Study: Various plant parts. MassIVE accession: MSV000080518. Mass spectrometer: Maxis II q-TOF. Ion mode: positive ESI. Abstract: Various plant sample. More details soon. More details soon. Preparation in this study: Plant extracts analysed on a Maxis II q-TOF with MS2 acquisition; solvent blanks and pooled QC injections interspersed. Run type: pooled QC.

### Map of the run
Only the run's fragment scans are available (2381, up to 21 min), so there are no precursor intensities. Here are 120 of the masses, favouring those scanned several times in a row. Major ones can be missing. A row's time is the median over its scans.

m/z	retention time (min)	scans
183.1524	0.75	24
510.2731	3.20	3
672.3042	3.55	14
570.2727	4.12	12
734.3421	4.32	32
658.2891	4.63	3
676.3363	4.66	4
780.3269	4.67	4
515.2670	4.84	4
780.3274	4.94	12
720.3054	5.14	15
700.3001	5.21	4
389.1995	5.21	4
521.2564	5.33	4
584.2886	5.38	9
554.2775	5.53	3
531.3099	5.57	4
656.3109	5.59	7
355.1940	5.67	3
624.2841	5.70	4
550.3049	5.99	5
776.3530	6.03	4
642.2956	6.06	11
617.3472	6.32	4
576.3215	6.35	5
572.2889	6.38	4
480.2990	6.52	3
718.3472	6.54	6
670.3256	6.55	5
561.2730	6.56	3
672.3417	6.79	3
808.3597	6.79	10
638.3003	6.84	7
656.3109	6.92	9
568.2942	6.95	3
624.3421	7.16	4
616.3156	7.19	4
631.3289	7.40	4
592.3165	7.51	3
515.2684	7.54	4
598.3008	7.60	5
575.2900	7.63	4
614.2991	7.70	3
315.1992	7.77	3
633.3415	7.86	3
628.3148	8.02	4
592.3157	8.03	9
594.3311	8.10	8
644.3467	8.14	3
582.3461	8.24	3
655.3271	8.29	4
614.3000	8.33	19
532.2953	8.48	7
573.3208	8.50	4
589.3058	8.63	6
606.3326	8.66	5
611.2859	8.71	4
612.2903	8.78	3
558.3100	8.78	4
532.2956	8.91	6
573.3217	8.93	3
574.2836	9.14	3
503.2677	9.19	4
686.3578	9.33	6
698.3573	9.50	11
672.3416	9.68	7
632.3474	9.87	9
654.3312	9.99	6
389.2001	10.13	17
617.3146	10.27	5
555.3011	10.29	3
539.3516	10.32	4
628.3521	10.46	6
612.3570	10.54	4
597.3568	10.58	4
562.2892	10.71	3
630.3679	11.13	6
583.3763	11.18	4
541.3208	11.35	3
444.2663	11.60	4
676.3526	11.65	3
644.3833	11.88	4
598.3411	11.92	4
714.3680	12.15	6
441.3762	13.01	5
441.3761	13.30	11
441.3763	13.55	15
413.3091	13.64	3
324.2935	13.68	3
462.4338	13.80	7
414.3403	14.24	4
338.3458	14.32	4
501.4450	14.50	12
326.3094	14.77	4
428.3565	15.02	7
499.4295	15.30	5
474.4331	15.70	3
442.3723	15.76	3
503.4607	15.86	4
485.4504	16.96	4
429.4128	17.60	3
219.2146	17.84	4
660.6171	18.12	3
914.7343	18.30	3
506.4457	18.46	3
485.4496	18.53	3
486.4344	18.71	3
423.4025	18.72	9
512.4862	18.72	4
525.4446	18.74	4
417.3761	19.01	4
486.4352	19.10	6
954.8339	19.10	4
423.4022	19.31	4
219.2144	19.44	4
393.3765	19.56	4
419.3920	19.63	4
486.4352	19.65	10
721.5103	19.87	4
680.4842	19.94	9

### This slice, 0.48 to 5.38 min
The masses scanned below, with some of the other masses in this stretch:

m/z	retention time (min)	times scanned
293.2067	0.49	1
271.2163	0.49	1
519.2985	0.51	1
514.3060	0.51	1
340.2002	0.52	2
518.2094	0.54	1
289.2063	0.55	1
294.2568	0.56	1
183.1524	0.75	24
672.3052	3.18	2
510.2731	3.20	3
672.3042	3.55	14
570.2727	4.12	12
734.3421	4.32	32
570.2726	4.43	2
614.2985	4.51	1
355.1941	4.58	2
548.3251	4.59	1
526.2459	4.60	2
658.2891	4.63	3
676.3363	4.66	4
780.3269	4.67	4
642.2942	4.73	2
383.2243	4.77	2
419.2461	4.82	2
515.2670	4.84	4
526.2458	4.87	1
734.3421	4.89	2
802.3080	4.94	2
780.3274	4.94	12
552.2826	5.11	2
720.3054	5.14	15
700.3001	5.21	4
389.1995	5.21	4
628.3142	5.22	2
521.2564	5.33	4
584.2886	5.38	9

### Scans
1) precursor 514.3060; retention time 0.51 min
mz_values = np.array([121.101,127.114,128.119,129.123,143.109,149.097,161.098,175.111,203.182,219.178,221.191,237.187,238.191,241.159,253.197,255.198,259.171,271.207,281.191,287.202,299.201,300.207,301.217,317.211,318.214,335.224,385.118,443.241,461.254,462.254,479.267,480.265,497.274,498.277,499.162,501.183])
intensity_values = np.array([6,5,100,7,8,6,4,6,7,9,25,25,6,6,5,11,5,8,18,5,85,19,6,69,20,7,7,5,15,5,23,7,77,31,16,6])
Likely formula C26H40O9 ([M+NH4]+, ion C26H44NO9+). This scan alone may not settle the call. Confidence 0.83.
Annotated peaks:
  121.101 C9H13+
  149.097 C10H13O+
  175.111 C12H15O+
  221.191 C15H25O+
  237.187 C15H25O2+
  241.159 C17H21O+
  253.197 C19H25+
  259.171 C17H23O2+
  271.207 C19H27O+
  281.191 C20H25O+
  287.202 C19H27O2+
  301.217 C20H29O2+
  317.211 C20H29O3+
  443.241 C26H35O6+
  461.254 C26H37O7+ (loss of 2 H2O + NH3)
  479.267 C26H39O8+ (loss of H2O + NH3)
  497.274 C26H41O9+ (loss of NH3)

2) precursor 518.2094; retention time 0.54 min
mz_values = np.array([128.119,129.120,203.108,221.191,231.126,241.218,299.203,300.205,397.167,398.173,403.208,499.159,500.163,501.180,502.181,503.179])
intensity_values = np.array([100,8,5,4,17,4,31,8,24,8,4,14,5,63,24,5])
Ion formula probably C23H36NO10S+. Confidence 0.53.
Annotated peaks:
  221.191 C15H25O+
  241.218 C15H29O2+
  397.167 C20H29O6S+
  501.180 C23H33O10S+ (loss of NH3)

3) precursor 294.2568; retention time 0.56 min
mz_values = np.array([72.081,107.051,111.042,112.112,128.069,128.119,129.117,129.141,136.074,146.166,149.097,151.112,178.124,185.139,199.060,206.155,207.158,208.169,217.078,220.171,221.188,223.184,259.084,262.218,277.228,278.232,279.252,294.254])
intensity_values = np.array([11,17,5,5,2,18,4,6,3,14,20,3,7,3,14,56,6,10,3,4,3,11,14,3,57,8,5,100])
Likely formula C17H31N3O ([M+H]+, ion C17H32N3O+). Confidence 0.96. Likely class: Carboximidic acids and derivatives.
Annotated peaks:
  72.081 C4H10N+
  107.051 C7H7O+
  112.112 C7H14N+
  136.074 C8H10NO+
  146.166 C7H20N3+
  149.097 C10H13O+
  151.112 C10H15O+
  178.124 C11H16NO+
  206.155 C13H20NO+ (loss of C4H12N2)
  208.169 C13H22NO+ (loss of C4H10N2)
  220.171 C14H22NO+ (loss of C3H10N2)
  277.228 C17H29N2O+ (loss of NH3)
  294.254 C17H32N3O+ (precursor)

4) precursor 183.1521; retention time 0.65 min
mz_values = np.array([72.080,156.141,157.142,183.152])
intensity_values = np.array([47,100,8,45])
Losses from the precursor: HCN to 156.141. Formula: undetermined. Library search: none.

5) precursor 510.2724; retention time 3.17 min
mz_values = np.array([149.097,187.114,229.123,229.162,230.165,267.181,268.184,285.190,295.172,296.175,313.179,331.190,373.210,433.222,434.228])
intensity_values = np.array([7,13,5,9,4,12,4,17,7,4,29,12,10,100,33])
Likely formula C26H36O9 ([M+NH4]+, ion C26H40NO9+). Confidence 0.95.
Annotated peaks:
  149.097 C10H13O+
  229.123 C15H17O2+
  267.181 C12H27O6+
  295.172 C13H27O7+
  313.179 C20H25O3+
  331.190 C20H27O4+
  433.222 C24H33O7+ (loss of C2H7NO2)

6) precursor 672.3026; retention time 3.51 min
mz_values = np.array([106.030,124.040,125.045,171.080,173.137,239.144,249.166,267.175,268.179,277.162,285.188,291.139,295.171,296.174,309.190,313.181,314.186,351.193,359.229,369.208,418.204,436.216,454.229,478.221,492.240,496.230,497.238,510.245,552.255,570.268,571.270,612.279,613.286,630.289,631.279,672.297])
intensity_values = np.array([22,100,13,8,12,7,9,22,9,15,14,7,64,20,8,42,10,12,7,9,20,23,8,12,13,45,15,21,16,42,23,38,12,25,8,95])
Ion formula probably C35H46NO12+. Confidence 0.75.
Annotated peaks:
  106.030 C6H4NO+
  124.040 C6H6NO2+
  171.080 C12H11O+
  239.144 C17H19O+
  249.166 C12H25O5+
  267.175 C19H23O+
  277.162 C13H25O6+
  285.188 C19H25O2+
  291.139 C20H19O2+
  295.171 C20H23O2+
  309.190 C14H29O7+
  351.193 C23H27O3+
  454.229 C19H36NO11+
  478.221 C28H32NO6+
  496.230 C28H34NO7+
  497.238 C25H37O10+
  510.245 C29H36NO7+
  552.255 C31H38NO8+
  570.268 C31H40NO9+
  612.279 C33H42NO10+ (loss of C2H4O2)
  630.289 C33H44NO11+ (loss of C2H2O)
  631.279 C33H43O12+ (loss of C2H3N)
  672.297 C35H46NO12+ (precursor)

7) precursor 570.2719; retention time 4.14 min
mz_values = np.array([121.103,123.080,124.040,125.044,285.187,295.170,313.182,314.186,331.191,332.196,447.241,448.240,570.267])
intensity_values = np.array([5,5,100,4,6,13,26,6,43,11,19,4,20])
Likely formula C31H39NO9 ([M+H]+, ion C31H40NO9+). Confidence 0.88.
Annotated peaks:
  121.103 C9H13+
  123.080 C8H11O+
  124.040 C6H6NO2+
  285.187 C19H25O2+
  295.170 C20H23O2+
  331.191 C20H27O4+
  447.241 C25H35O7+
  570.267 C31H40NO9+ (precursor)

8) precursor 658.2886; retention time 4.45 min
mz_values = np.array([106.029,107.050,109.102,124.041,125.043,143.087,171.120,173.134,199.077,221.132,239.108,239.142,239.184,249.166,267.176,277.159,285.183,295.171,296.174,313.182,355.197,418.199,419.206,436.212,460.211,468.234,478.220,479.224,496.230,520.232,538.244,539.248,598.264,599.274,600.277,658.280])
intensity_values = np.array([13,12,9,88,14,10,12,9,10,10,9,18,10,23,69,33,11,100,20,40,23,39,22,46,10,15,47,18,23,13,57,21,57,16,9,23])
Likely formula C34H43NO12 ([M+H]+, ion C34H44NO12+). Confidence 0.96.
Annotated peaks:
  106.029 C6H4NO+
  107.050 C7H7O+
  109.102 C8H13+
  173.134 C13H17+
  199.077 C13H11O2+
  221.132 C17H17+
  239.108 C16H15O2+
  239.142 C17H19O+
  249.166 C19H21+
  267.176 C19H23O+
  277.159 C20H21O+
  285.183 C19H25O2+
  355.197 C15H31O9+
  418.199 C26H28NO4+
  419.206 C23H31O7+
  460.211 C28H30NO5+
  468.234 C27H34NO6+
  478.220 C28H32NO6+
  496.230 C28H34NO7+
  538.244 C30H36NO8+
  598.264 C32H40NO10+ (loss of C2H4O2)
  600.277 C32H42NO10+ (loss of C2H2O2)
  658.280 C34H44NO12+ (precursor)

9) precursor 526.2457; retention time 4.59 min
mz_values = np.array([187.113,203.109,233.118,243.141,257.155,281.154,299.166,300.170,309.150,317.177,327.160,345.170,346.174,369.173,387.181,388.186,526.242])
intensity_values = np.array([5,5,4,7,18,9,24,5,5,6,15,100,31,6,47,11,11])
The ion is C29H36NO8+. Confidence 0.99.
Annotated peaks:
  187.113 C13H15O+
  233.118 C14H17O3+
  257.155 C17H21O2+
  281.154 C19H21O2+
  327.160 C20H23O4+
  345.170 C20H25O5+
  369.173 C22H25O5+
  387.181 C22H27O6+
  526.242 C29H36NO8+ (precursor)

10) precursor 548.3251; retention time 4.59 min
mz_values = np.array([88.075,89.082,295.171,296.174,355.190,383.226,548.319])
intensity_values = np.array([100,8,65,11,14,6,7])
By mass alone: 88.075 C4H10NO+. Ranked ion formulas (unconfirmed): C27H50NO8S+ 0.12. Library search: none.

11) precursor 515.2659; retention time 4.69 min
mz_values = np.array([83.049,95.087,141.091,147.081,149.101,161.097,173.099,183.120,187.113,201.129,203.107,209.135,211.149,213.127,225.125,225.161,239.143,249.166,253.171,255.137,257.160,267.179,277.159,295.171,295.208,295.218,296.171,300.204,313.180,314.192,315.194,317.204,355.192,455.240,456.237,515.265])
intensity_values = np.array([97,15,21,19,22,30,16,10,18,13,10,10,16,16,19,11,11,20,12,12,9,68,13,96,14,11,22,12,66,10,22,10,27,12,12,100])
Ion formula probably C29H39O8+. Confidence 0.80.
Annotated peaks:
  83.049 C5H7O+
  95.087 C7H11+
  141.091 C8H13O2+
  147.081 C10H11O+
  161.097 C11H13O+
  187.113 C13H15O+
  203.107 C13H15O2+
  211.149 C16H19+
  213.127 C15H17O+
  225.125 C16H17O+
  239.143 C17H19O+
  249.166 C19H21+
  255.137 C17H19O2+
  267.179 C12H27O6+
  277.159 C20H21O+
  295.171 C20H23O2+
  313.180 C20H25O3+
  315.194 C20H27O3+
  355.192 C22H27O4+
  455.240 C27H35O6+ (loss of C2H4O2)
  515.265 C29H39O8+ (precursor)

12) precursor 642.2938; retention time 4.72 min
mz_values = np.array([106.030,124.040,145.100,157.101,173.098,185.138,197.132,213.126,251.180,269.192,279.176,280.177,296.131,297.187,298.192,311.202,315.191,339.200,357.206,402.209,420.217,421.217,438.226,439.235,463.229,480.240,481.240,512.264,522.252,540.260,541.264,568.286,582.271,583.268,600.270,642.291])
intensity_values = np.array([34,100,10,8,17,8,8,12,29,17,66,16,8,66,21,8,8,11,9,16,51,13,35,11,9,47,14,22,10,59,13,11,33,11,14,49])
[M+H]+ of C34H43NO11; a weak lead is C=C1C(OC(C)=O)CC(OC(=O)c2cccnc2)C(C)(C)C=CC(C)C(=O)C2(OC(C)=O)CC(C)C(OC(C)=O)C2C1OC(C)=O or something close to it. Confidence 0.51.
Structure candidates for C34H43NO11 [M+H]+, most likely first:
  0.27 C=C1C(OC(C)=O)CC(OC(=O)c2cccnc2)C(C)(C)C=CC(C)C(=O)C2(OC(C)=O)CC(C)C(OC(C)=O)C2C1OC(C)=O
  0.08 C=C1CC(OC(C)=O)C(OC(=O)c2cccnc2)C(C)(C)C=CC(C)C(=O)C2(OC(C)=O)CC(C)C(OC(C)=O)C2C1OC(C)=O
  0.65 none of these
Annotated peaks:
  106.030 C6H4NO+
  124.040 C6H6NO2+
  145.100 C11H13+
  157.101 C12H13+
  197.132 C15H17+
  213.126 C15H17O+
  251.180 C19H23+
  269.192 C19H25O+
  311.202 C21H27O2+
  315.191 C20H27O3+
  339.200 C15H31O8+
  357.206 C22H29O4+
  420.217 C26H30NO4+
  421.217 C23H33O7+
  438.226 C26H32NO5+
  512.264 C29H38NO7+
  522.252 C30H36NO7+
  540.260 C30H38NO8+
  568.286 C32H42NO8+ (loss of C2H2O3)
  582.271 C32H40NO9+ (loss of C2H4O2)
  642.291 C34H44NO11+ (precursor)

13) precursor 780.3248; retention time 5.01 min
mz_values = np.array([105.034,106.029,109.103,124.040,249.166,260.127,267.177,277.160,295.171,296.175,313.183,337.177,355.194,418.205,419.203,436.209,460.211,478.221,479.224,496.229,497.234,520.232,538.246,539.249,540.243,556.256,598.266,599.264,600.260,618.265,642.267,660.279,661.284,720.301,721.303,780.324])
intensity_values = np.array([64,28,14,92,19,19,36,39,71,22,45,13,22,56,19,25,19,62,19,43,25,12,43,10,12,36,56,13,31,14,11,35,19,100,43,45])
Likely formula C41H49NO14 ([M+H]+, ion C41H50NO14+). Confidence 0.98.
Annotated peaks:
  105.034 C7H5O+
  106.029 C6H4NO+
  124.040 C6H6NO2+
  249.166 C19H21+
  260.127 C15H18NO3+
  267.177 C12H27O6+
  277.160 C20H21O+
  295.171 C20H23O2+
  313.183 C13H29O8+
  337.177 C22H25O3+
  355.194 C15H31O9+
  436.209 C26H30NO5+
  460.211 C28H30NO5+
  478.221 C28H32NO6+
  496.229 C28H34NO7+
  598.266 C32H40NO10+
  600.260 C35H38NO8+
  618.265 C35H40NO9+
  660.279 C37H42NO10+
  661.284 C34H45O13+
  720.301 C39H46NO12+ (loss of C2H4O2)
  780.324 C41H50NO14+ (precursor)

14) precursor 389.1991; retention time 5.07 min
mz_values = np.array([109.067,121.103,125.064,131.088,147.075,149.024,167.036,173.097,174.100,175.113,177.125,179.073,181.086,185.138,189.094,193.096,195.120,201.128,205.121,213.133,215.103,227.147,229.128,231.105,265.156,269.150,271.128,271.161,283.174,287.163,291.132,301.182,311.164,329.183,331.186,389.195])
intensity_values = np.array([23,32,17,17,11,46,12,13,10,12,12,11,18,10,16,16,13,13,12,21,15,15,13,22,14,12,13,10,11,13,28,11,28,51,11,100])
The ion is C22H29O6+. This scan alone may not settle the call. Some main peaks are unassigned, so the spectrum may be mixed.

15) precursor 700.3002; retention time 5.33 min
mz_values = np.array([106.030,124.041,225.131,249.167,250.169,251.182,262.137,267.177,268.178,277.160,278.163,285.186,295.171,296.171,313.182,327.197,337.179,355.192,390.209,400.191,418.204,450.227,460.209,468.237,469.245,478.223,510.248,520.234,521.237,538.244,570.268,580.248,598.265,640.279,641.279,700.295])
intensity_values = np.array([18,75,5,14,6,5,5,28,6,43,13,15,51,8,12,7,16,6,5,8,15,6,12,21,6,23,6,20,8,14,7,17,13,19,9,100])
Ion formula probably C36H46NO13+. Confidence 0.82.
Annotated peaks:
  106.030 C6H4NO+
  124.041 C6H6NO2+
  225.131 C9H21O6+
  249.167 C12H25O5+
  251.182 C12H27O5+
  277.160 C20H21O+
  285.186 C19H25O2+
  296.171 C12H26NO7+
  337.179 C22H25O3+
  400.191 C26H26NO3+
  450.227 C27H32NO5+
  460.209 C28H30NO5+
  468.237 C27H34NO6+
  469.245 C24H37O9+
  520.234 C30H34NO7+
  538.244 C30H36NO8+
  570.268 C31H40NO9+
  580.248 C32H38NO9+
  598.265 C32H40NO10+
  640.279 C34H42NO11+ (loss of C2H4O2)
  700.295 C36H46NO13+ (precursor)

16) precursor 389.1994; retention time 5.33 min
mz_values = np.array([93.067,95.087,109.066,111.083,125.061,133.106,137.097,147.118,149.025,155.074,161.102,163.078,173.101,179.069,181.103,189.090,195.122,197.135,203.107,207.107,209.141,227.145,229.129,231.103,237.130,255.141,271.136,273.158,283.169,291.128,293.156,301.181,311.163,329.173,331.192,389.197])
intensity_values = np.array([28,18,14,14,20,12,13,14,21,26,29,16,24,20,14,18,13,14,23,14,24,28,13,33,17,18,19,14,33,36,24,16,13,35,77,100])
Ion formula probably C22H29O6+. The call may need more than this one scan. Confidence 0.57.
Annotated peaks:
  109.066 C7H9O+
  125.061 C7H9O2+
  137.097 C9H13O+
  147.118 C11H15+
  149.025 C8H5O3+
  179.069 C10H11O3+
  189.090 C12H13O2+
  195.122 C8H19O5+
  203.107 C13H15O2+
  227.145 C16H19O+
  231.103 C14H15O3+
  283.169 C19H23O2+
  293.156 C20H21O2+
  301.181 C19H25O3+ (loss of C3H4O3)
  311.163 C20H23O3+ (loss of C2H6O3)
  329.173 C20H25O4+ (loss of C2H4O2)
  331.192 C20H27O4+ (loss of C2H2O2)
  389.197 C22H29O6+ (precursor)

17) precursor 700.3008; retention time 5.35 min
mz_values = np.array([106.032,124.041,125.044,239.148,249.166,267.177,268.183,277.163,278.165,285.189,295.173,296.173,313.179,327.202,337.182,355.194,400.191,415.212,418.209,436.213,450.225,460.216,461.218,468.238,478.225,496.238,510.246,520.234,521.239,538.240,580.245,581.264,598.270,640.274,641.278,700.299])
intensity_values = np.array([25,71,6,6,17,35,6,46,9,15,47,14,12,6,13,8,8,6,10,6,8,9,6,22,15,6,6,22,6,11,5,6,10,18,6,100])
Ion formula probably C36H46NO13+. Confidence 0.82.
Annotated peaks:
  124.041 C6H6NO2+
  239.148 C10H23O6+
  249.166 C19H21+
  267.177 C12H27O6+
  277.163 C13H25O6+
  295.173 C13H27O7+
  313.179 C20H25O3+
  327.202 C14H31O8+
  355.194 C15H31O9+
  400.191 C26H26NO3+
  418.209 C19H32NO9+
  450.225 C27H32NO5+
  460.216 C21H34NO10+
  496.238 C21H38NO12+
  510.246 C29H36NO7+
  520.234 C30H34NO7+
  538.240 C30H36NO8+
  581.264 C29H41O12+
  598.270 C32H40NO10+
  640.274 C34H42NO11+ (loss of C2H4O2)
  700.299 C36H46NO13+ (precursor)

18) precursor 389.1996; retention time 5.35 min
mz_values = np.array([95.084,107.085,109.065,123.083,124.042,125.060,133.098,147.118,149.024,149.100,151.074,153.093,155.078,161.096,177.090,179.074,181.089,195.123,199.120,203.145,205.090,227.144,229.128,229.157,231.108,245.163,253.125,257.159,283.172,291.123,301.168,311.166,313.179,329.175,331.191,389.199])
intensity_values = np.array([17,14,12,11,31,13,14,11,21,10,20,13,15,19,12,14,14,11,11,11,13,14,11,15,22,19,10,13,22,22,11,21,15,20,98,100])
Losses from the precursor: C2H4O2 to 329.175, C5H8O4 to 257.159, C6H10O5 to 227.144. Ranked ion formulas (unconfirmed): C20H29N4O2S+ 0.09. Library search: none.

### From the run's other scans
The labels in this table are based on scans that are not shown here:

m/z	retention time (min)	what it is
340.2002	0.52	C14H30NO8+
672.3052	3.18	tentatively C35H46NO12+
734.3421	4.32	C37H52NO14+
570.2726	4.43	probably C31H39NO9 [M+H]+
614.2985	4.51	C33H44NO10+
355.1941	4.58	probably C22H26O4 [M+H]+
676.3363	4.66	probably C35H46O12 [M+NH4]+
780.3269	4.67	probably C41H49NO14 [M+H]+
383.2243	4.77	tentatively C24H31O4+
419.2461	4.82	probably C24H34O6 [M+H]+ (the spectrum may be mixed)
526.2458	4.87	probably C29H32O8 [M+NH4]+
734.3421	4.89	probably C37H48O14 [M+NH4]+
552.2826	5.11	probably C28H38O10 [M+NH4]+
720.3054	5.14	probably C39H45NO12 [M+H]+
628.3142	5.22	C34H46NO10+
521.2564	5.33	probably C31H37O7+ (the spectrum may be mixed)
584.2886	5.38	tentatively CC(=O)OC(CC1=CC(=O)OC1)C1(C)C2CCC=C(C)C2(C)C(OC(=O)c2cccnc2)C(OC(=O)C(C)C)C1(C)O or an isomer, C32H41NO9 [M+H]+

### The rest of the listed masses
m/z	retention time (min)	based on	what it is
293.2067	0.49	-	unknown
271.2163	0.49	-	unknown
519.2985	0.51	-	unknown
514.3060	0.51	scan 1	probably C26H40O9 [M+NH4]+
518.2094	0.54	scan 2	tentatively C23H36NO10S+
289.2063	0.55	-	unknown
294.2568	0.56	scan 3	probably C17H31N3O [M+H]+
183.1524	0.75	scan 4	unknown
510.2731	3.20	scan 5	probably C26H36O9 [M+NH4]+
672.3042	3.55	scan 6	tentatively C35H46NO12+
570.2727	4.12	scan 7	probably C31H39NO9 [M+H]+
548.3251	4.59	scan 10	unknown
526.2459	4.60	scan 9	C29H36NO8+
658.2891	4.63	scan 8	probably C34H43NO12 [M+H]+
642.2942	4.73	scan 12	tentatively C=C1C(OC(C)=O)CC(OC(=O)c2cccnc2)C(C)(C)C=CC(C)C(=O)C2(OC(C)=O)CC(C)C(OC(C)=O)C2C1OC(C)=O or an isomer, C34H43NO11 [M+H]+
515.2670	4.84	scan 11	tentatively C29H39O8+
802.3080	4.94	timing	probably [M+Na]+ of the molecule that gives 780.3274 (C41H49NO14)
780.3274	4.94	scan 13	probably C41H49NO14 [M+H]+
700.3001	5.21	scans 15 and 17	tentatively C36H46NO13+
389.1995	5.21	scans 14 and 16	probably C22H29O6+ (the spectrum may be mixed)

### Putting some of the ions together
- At 4.94 min, 2 masses probably come from one molecule, C41H49NO14: 780.3274 [M+H]+ and 802.3080 [M+Na]+.